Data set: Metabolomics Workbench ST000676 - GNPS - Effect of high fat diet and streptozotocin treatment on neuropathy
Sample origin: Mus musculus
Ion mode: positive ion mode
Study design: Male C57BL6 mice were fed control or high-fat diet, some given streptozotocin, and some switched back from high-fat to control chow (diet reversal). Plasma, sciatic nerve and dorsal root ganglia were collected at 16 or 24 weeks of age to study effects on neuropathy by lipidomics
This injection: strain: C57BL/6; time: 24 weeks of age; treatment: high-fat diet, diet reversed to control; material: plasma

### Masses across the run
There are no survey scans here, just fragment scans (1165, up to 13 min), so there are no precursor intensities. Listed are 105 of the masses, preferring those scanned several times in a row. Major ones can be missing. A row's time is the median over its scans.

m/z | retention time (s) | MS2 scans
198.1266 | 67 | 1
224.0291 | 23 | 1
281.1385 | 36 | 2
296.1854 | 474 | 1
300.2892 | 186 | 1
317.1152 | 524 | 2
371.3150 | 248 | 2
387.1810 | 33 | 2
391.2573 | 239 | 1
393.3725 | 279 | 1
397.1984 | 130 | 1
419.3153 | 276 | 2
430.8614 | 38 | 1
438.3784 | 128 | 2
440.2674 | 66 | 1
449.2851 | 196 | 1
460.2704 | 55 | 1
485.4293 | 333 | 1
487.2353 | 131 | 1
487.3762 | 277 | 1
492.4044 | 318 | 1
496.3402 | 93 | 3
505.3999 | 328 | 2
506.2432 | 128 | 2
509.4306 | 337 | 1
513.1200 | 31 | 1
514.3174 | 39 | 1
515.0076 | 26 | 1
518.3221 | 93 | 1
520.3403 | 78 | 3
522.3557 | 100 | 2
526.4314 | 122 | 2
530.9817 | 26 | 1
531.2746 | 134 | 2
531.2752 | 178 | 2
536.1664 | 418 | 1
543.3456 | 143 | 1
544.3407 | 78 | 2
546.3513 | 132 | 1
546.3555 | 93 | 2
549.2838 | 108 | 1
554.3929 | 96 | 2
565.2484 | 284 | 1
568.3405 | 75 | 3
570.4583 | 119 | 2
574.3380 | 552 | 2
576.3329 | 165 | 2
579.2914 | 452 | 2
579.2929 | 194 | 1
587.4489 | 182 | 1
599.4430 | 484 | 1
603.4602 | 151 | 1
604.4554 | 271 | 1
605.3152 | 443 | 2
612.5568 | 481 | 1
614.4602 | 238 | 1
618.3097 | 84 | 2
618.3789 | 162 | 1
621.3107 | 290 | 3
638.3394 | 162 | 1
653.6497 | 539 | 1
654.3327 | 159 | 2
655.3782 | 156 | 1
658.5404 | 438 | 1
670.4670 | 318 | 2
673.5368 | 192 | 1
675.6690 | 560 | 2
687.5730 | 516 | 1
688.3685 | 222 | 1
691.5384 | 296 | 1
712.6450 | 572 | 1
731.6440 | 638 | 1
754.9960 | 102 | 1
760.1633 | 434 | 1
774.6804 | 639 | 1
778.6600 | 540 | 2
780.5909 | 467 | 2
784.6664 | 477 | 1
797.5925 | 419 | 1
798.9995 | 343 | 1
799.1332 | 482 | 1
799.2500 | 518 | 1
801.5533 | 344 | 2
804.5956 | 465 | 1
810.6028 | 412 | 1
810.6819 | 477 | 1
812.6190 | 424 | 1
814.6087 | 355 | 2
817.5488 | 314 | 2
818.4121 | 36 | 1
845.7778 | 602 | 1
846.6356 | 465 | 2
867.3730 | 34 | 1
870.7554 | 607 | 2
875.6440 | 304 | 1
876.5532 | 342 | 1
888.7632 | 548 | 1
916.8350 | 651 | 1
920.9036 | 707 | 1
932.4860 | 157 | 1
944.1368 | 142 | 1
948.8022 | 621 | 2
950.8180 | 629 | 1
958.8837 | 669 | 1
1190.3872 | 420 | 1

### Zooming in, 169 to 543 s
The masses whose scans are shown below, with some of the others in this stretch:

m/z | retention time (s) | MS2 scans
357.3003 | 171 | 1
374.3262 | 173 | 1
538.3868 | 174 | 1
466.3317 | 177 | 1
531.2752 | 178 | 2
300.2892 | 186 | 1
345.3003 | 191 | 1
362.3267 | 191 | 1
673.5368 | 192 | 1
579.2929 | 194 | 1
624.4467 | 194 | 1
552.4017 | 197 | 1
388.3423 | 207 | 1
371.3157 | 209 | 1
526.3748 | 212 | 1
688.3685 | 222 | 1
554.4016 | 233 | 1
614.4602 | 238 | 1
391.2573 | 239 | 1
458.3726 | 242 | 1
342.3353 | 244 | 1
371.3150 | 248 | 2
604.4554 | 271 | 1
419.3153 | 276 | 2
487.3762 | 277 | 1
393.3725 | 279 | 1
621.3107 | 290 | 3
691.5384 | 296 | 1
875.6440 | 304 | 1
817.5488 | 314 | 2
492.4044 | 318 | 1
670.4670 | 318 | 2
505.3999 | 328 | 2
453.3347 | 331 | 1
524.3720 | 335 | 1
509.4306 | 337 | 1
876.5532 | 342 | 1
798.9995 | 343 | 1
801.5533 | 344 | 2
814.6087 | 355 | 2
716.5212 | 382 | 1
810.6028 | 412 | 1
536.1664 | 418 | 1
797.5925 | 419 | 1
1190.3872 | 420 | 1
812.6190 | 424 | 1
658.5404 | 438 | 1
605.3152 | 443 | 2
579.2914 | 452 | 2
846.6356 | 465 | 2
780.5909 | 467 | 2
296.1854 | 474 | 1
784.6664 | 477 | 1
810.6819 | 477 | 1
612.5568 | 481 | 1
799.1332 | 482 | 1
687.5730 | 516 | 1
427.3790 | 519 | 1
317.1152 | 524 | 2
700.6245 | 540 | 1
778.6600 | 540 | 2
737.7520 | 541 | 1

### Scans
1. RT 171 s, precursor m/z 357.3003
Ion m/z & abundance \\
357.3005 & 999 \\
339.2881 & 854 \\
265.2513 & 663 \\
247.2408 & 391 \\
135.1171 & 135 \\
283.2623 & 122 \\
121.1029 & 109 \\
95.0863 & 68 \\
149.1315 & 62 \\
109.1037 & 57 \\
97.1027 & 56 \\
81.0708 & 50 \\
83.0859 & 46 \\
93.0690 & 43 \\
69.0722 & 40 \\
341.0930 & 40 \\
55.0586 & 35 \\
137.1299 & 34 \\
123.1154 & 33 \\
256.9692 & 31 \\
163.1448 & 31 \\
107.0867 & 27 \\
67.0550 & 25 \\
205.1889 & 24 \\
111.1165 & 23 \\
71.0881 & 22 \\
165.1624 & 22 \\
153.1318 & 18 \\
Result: Lipid MG 18:1 (C21H40O4, [M+H]+), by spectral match. Double-bond position and branching are not determined.
Annotated peaks:
- m/z 81.0708 C6H9+
- m/z 83.0859 C6H11+
- m/z 93.0690 C7H9+
- m/z 95.0863 C7H11+
- m/z 111.1165 C8H15+
- m/z 135.1171 C10H15+
- m/z 149.1315 C11H17+
- m/z 247.2408 C18H31+
- m/z 265.2513 C18H33O+ (loss of C3H8O3)
- m/z 283.2623 C18H35O2+ (loss of C3H6O2)
- m/z 339.2881 C21H39O3+ (loss of H2O)
- m/z 357.3005 C21H41O4+ (precursor)

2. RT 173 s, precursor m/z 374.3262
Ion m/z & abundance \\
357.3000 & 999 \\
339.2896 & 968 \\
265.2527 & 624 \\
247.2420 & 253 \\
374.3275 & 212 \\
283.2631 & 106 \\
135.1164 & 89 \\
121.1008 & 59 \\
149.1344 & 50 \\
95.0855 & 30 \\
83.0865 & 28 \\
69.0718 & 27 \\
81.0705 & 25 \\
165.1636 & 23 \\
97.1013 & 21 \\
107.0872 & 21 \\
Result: Appears at about the same time as scan 1, and the two masses fit one molecule, C21H40O4, as [M+H]+ there and [M+NH4]+ here. [M+NH4]+ of MG 18:1, C21H40O4. (p = 0.91).
Annotated peaks:
- m/z 121.1008 C9H13+
- m/z 135.1164 C10H15+
- m/z 247.2420 C18H31+
- m/z 265.2527 C18H33O+
- m/z 283.2631 C18H35O2+ (loss of C3H9NO2)
- m/z 339.2896 C21H39O3+ (loss of H2O + NH3)
- m/z 357.3000 C21H41O4+ (loss of NH3)
- m/z 374.3275 C21H44NO4+ (precursor)

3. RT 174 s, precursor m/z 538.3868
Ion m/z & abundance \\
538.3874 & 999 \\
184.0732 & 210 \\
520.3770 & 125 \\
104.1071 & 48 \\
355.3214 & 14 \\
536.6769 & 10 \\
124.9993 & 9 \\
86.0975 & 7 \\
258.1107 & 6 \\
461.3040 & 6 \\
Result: [M+H]+ of LPC 19:0, C27H56NO7P (rule-based lipid annotation).
Annotated peaks:
- m/z 104.1071 C5H14NO+
- m/z 124.9993 C2H6O4P+
- m/z 184.0732 C5H15NO4P+
- m/z 355.3214 C22H43O3+
- m/z 520.3770 C27H55NO6P+ (loss of H2O)
- m/z 538.3874 C27H57NO7P+ (precursor)

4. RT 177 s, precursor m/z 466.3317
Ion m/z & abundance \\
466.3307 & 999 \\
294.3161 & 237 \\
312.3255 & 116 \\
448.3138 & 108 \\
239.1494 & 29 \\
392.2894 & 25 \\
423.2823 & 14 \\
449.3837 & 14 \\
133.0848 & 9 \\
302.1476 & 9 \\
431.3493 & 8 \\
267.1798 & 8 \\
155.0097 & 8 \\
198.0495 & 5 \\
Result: Likely formula C23H48NO6P ([M+H]+, ion C23H49NO6P+). (p = 0.97).
Annotated peaks:
- m/z 294.3161 C20H40N+
- m/z 312.3255 C20H42NO+
- m/z 392.2894 C20H43NO4P+ (loss of C3H6O2)
- m/z 466.3307 C23H49NO6P+ (precursor)

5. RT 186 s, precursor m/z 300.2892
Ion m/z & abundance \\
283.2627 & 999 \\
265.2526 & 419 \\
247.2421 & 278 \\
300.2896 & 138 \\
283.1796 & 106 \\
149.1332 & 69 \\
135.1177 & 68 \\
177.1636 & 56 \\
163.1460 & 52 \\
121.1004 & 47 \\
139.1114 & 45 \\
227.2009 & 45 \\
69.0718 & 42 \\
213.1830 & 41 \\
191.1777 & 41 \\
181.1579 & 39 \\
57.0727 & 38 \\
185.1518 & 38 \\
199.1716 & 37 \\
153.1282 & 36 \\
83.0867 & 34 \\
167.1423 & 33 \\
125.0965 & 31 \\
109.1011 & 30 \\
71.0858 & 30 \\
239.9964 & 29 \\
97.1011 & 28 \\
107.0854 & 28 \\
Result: Ion formula C18H38NO2+; adduct and structure open. (p = 1.00).
Annotated peaks:
- m/z 121.1004 C9H13+
- m/z 135.1177 C10H15+
- m/z 139.1114 C9H15O+
- m/z 149.1332 C11H17+
- m/z 227.2009 C14H27O2+ (loss of C4H11N)
- m/z 247.2421 C18H31+ (loss of 2 H2O + NH3)
- m/z 265.2526 C18H33O+ (loss of H2O + NH3)
- m/z 283.2627 C18H35O2+ (loss of NH3)
- m/z 300.2896 C18H38NO2+ (precursor)

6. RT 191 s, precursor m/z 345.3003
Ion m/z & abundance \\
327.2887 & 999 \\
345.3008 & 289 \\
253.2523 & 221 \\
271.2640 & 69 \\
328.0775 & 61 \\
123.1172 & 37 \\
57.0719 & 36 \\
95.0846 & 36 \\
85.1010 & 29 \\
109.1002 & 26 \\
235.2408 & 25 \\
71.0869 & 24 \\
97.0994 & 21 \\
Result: Ion formula C20H41O4+; adduct and structure open. (p = 1.00).
Annotated peaks:
- m/z 253.2523 C17H33O+ (loss of C3H8O3)
- m/z 271.2640 C17H35O2+ (loss of C3H6O2)
- m/z 327.2887 C20H39O3+ (loss of H2O)
- m/z 345.3008 C20H41O4+ (precursor)

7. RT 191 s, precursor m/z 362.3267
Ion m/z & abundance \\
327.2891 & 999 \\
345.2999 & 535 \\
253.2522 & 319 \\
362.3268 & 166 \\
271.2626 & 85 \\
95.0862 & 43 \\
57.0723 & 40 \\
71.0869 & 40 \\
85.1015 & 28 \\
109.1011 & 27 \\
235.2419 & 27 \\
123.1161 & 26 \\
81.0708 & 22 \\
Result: Probably MG 17:0, C20H40O4, as [M+NH4]+. (p = 0.83).
Annotated peaks:
- m/z 95.0862 C7H11+
- m/z 253.2522 C17H33O+
- m/z 271.2626 C17H35O2+ (loss of C3H9NO2)
- m/z 327.2891 C20H39O3+ (loss of H2O + NH3)
- m/z 345.2999 C20H41O4+ (loss of NH3)
- m/z 362.3268 C20H44NO4+ (precursor)

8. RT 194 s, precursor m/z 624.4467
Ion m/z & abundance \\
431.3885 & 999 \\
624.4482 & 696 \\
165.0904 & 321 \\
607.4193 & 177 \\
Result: Likely formula C35H58O8 ([M+NH4]+, ion C35H62NO8+). (p = 1.00).
Structure candidates for C35H58O8 [M+NH4]+, most likely first:
- Cc1c(C)c2c(c(C)c1OC1OC(C(=O)O)C(O)C(O)C1O)CCC(C)(CCCC(C)CCCC(C)CCCC(C)C)O2 (in silico), p=0.23
- not listed, p=0.77
Annotated peaks:
- m/z 165.0904 C10H13O2+
- m/z 431.3885 C29H51O2+
- m/z 607.4193 C35H59O8+ (loss of NH3)
- m/z 624.4482 C35H62NO8+ (precursor)

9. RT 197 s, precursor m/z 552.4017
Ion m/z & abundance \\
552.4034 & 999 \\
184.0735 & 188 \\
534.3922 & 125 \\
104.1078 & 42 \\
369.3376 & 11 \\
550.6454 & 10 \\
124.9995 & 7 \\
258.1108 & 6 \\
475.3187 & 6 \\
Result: lysophosphatidylcholine; LPC 20:0; C28H58NO7P; [M+H]+. The spectrum gives chain length, not branching or attachment site.
Annotated peaks:
- m/z 104.1078 C5H14NO+
- m/z 184.0735 C5H15NO4P+
- m/z 369.3376 C23H45O3+
- m/z 534.3922 C28H57NO6P+ (loss of H2O)
- m/z 552.4034 C28H59NO7P+ (precursor)

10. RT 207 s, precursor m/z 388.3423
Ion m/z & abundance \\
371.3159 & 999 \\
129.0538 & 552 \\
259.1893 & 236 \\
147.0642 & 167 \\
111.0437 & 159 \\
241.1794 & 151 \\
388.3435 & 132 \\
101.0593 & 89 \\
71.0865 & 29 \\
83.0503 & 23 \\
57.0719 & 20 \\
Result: Ion formula C22H46NO4+; adduct and structure open. (p = 1.00). Likely class: Fatty Acyls.
Annotated peaks:
- m/z 101.0593 C5H9O2+
- m/z 111.0437 C6H7O2+
- m/z 129.0538 C6H9O3+
- m/z 147.0642 C6H11O4+
- m/z 259.1893 C14H27O4+
- m/z 371.3159 C22H43O4+ (loss of NH3)
- m/z 388.3435 C22H46NO4+ (precursor)

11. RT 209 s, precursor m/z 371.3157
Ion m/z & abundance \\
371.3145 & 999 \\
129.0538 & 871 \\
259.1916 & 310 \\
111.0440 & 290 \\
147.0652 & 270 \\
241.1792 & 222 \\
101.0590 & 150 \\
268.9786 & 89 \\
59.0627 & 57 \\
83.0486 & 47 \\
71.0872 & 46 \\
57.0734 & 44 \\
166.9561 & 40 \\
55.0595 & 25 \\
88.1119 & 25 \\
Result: Putatively Di(2-ethylhexyl) adipate (C22H42O4, [M+H]+): CCCCC(CC)COC(=O)CCCCC(=O)OCC(CC)CCCC.
Annotated peaks:
- m/z 83.0486 C5H7O+
- m/z 101.0590 C5H9O2+
- m/z 111.0440 C6H7O2+
- m/z 129.0538 C6H9O3+
- m/z 147.0652 C6H11O4+
- m/z 241.1792 C14H25O3+
- m/z 259.1916 C14H27O4+
- m/z 371.3145 C22H43O4+ (precursor)

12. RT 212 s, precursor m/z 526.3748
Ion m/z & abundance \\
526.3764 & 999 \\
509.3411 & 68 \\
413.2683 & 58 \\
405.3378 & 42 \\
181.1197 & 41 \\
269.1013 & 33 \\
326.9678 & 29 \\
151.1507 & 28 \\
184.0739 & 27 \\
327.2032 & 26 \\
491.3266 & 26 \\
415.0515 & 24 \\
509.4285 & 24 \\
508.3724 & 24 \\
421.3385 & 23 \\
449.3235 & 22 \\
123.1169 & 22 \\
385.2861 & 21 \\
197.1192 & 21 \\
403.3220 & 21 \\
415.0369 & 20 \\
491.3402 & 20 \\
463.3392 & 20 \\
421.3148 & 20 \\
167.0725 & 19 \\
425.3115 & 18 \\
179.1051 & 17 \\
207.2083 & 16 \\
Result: Low-mass fragments fit 123.1169 C9H15+.

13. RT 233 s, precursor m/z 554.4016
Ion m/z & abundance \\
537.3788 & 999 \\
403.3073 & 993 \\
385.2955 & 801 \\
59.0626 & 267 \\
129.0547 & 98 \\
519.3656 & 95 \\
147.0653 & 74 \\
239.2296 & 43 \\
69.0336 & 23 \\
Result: Formula candidates: C29H57NNaO7+, score 0.23.

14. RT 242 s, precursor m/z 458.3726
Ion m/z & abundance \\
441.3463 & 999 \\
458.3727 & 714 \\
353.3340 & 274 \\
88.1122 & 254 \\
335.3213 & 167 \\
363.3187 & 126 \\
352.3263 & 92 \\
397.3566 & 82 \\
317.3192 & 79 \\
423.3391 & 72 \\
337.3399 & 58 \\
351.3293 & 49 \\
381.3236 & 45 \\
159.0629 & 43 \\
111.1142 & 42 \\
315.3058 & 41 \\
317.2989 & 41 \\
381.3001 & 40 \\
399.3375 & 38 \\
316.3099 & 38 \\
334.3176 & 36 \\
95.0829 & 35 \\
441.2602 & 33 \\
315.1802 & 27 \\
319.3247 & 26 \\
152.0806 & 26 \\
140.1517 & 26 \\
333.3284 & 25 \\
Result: Formula candidates: C28H48N3O2+, score 0.73. If C28H48N3O2+: fragment formulas: 441.3463 C28H45N2O2+, 423.3391 C28H43N2O+, 397.3566 C27H45N2+, 381.3236 C26H41N2+, 317.3192 C23H41+, 315.3058 C23H39+, 88.1122 C5H14N+. Losses from the precursor: NH3 to 441.3463.

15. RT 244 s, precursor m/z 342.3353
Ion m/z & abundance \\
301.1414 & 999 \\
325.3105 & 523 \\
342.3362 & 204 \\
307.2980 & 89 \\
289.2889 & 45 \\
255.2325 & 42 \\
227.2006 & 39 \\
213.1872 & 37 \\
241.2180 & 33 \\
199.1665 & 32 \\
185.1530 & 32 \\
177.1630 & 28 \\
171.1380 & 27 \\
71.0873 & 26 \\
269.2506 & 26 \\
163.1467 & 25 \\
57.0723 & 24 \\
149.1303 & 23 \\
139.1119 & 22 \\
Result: Best ion formula, uncertain: C21H44NO2+. Much of the strong signal is not assigned to this ion.

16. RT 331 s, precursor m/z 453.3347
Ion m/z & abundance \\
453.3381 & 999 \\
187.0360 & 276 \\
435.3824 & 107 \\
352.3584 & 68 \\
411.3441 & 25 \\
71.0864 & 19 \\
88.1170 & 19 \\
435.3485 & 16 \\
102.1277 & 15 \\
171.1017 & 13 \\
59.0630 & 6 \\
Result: Low-mass fragments fit 102.1277 C6H16N+, 71.0864 C5H11+.

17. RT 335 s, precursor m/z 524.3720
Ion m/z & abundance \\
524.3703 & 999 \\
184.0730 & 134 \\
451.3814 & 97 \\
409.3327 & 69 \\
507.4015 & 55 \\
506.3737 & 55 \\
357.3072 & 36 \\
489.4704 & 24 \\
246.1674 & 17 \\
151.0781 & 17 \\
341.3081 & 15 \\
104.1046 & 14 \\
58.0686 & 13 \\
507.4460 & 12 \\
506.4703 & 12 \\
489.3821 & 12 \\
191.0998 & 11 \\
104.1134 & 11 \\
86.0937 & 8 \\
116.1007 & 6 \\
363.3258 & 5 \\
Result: Ion formula C26H55NO7P+; adduct and structure open.

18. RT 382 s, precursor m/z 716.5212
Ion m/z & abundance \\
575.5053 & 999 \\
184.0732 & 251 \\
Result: Best ion formula, uncertain: C39H75NO8P+. (p = 0.87). Likely class: Glycerophospholipids.
Annotated peaks:
- m/z 184.0732 C5H15NO4P+
- m/z 575.5053 C37H67O4+

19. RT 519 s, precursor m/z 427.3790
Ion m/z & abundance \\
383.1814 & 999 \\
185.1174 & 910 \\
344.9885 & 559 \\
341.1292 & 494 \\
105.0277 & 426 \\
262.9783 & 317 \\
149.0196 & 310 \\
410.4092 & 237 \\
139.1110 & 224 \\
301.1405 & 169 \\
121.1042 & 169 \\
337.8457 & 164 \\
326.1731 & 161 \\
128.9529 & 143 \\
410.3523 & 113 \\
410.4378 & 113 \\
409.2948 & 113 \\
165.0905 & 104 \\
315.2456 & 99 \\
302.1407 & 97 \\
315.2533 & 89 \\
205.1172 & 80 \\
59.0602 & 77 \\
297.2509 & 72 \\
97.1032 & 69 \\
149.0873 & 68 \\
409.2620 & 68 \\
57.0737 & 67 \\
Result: Losses from the precursor: NH3 to 410.3523. Low-mass fragments fit 59.0602 C2H7N2+.

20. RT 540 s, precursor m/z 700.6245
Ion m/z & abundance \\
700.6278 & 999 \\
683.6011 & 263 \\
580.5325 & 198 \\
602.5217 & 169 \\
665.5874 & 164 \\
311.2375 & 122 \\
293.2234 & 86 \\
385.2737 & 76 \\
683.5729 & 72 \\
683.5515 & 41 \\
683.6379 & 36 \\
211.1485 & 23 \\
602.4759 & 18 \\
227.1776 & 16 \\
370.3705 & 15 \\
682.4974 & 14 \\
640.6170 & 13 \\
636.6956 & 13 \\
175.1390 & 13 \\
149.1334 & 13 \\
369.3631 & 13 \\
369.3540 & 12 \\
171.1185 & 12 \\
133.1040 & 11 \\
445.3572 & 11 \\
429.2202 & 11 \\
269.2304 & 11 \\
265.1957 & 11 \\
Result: Best ion formula, uncertain: C45H82NO4+. (p = 0.54).
Annotated peaks:
- m/z 211.1485 C16H19+
- m/z 227.1776 C17H23+
- m/z 265.1957 C20H25+
- m/z 311.2375 C22H31O+
- m/z 385.2737 C25H37O3+
- m/z 580.5325 C36H70NO4+
- m/z 665.5874 C45H77O3+ (loss of H2O + NH3)
- m/z 683.6011 C45H79O4+ (loss of NH3)
- m/z 700.6278 C45H82NO4+ (precursor)

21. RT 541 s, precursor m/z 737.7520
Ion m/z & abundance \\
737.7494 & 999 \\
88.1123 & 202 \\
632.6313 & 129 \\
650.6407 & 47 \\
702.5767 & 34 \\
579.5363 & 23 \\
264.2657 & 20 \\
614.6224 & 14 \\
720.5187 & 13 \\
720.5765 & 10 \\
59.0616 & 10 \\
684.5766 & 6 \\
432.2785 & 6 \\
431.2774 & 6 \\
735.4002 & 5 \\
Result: Formula candidates: C47H97N2O3+, score 0.16. Low-mass fragments fit 88.1123 C5H14N+.

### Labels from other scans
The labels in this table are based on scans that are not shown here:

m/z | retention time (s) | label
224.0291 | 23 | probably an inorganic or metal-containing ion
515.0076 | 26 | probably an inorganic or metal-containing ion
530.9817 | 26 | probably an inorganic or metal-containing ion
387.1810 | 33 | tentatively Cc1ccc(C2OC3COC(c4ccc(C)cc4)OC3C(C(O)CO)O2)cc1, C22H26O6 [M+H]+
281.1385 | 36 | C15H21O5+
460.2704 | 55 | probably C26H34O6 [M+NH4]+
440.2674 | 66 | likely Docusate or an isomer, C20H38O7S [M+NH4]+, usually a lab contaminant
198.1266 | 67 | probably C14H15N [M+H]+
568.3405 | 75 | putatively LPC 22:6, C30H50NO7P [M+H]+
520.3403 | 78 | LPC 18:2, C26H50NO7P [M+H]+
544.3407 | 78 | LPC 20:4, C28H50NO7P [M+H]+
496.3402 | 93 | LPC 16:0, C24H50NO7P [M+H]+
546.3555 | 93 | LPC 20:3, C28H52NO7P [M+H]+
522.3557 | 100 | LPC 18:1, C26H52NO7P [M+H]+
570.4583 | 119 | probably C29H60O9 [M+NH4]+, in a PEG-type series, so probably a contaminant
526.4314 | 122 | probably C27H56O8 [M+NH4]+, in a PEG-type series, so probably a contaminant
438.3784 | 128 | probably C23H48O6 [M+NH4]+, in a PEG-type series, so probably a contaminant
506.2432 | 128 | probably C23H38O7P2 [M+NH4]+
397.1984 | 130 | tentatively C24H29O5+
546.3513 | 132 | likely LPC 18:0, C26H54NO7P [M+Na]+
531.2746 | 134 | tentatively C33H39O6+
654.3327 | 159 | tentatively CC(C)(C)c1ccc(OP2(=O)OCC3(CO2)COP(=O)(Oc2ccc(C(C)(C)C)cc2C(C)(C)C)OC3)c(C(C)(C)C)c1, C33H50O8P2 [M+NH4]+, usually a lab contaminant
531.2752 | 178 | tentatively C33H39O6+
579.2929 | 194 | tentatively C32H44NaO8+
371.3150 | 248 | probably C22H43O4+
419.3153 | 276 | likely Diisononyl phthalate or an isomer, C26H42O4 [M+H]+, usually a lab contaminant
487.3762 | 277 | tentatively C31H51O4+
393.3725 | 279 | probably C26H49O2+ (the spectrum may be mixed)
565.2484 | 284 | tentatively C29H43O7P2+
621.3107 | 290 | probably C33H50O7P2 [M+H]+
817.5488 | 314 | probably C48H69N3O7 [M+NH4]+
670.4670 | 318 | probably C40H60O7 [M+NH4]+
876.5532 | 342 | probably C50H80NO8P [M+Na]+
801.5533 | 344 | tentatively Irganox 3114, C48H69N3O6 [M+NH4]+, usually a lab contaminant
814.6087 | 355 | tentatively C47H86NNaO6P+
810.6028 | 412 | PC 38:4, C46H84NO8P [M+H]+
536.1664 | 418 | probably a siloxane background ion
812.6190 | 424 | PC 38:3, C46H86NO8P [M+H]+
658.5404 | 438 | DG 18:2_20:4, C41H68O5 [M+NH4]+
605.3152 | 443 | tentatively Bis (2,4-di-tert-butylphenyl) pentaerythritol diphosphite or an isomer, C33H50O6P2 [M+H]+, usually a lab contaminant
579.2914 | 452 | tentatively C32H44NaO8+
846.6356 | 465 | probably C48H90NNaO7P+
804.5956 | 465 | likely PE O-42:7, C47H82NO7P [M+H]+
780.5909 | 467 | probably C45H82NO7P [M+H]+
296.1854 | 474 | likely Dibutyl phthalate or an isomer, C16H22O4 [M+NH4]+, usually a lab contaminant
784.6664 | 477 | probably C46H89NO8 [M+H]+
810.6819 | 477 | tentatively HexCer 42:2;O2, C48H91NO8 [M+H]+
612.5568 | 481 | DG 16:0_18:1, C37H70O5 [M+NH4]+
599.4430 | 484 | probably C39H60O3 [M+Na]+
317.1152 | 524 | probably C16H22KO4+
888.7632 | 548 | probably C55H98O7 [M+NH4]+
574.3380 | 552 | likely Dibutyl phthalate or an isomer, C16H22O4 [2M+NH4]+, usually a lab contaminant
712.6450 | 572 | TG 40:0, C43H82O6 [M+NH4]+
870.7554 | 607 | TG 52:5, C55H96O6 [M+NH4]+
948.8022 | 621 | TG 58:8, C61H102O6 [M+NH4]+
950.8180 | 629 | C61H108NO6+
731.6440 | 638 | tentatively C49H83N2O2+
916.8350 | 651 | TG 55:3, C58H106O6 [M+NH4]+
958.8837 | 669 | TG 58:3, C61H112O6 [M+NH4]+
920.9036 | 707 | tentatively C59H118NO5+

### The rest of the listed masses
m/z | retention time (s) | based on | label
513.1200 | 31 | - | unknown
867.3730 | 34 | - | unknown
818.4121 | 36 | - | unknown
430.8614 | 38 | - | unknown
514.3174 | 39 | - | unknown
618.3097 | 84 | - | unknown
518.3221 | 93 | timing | probably [M+Na]+ of the molecule that gives 496.3402 (LPC 16:0)
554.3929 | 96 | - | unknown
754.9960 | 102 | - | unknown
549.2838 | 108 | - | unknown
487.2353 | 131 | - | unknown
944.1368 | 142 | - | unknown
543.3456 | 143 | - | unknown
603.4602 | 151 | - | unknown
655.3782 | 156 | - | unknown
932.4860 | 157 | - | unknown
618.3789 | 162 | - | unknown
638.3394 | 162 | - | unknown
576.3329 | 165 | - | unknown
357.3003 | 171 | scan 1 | putatively MG 18:1, C21H40O4 [M+H]+
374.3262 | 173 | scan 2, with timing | probably [M+NH4]+ of the molecule that gives 357.3003 (putatively MG 18:1)
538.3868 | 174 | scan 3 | LPC 19:0, C27H56NO7P [M+H]+
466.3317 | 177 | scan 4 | probably C23H48NO6P [M+H]+
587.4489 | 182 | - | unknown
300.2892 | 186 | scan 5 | C18H38NO2+
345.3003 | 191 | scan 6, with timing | probably [M+H]+ of the molecule that gives 362.3267 (likely MG 17:0)
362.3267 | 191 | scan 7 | likely MG 17:0, C20H40O4 [M+NH4]+
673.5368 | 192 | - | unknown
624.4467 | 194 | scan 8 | probably C35H58O8 [M+NH4]+
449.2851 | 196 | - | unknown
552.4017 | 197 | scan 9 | LPC 20:0, C28H58NO7P [M+H]+
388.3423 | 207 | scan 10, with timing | probably [M+NH4]+ of the molecule that gives 371.3157 (putatively Di(2-ethylhexyl) adipate), usually a lab contaminant
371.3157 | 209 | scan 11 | putatively Di(2-ethylhexyl) adipate, C22H42O4 [M+H]+, usually a lab contaminant
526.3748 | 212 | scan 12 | unknown
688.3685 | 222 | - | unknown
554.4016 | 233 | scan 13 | unknown
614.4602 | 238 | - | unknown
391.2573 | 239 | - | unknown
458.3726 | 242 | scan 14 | unknown
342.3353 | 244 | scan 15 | tentatively C21H44NO2+ (the spectrum may be mixed)
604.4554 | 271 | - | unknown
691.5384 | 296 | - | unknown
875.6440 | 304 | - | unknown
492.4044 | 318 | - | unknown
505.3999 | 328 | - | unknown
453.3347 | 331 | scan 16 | unknown
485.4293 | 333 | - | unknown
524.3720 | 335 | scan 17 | probably C26H55NO7P+
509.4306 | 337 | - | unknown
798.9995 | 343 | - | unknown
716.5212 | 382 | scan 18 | tentatively C39H75NO8P+
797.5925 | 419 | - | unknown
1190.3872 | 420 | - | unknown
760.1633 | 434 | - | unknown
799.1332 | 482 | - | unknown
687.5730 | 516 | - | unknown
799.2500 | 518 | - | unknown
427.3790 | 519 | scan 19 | unknown
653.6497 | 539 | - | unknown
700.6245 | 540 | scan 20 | tentatively C45H82NO4+
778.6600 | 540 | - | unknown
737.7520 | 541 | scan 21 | unknown
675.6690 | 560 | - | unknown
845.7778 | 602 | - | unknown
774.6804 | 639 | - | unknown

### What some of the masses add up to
- At 93 s, 2 masses probably come from one molecule, LPC 16:0 (C24H50NO7P): 496.3402 [M+H]+ and 518.3221 [M+Na]+.
- At 171 s, 2 masses probably come from one molecule, putatively MG 18:1 (C21H40O4): 357.3003 [M+H]+ and 374.3262 [M+NH4]+.
- At 191 s, 2 masses probably come from one molecule, likely MG 17:0 (C20H40O4): 362.3267 [M+NH4]+ and 345.3003 [M+H]+.
- At 209 s, 2 masses probably come from one molecule, putatively Di(2-ethylhexyl) adipate (C22H42O4), usually a lab contaminant: 371.3157 [M+H]+ and 388.3423 [M+NH4]+.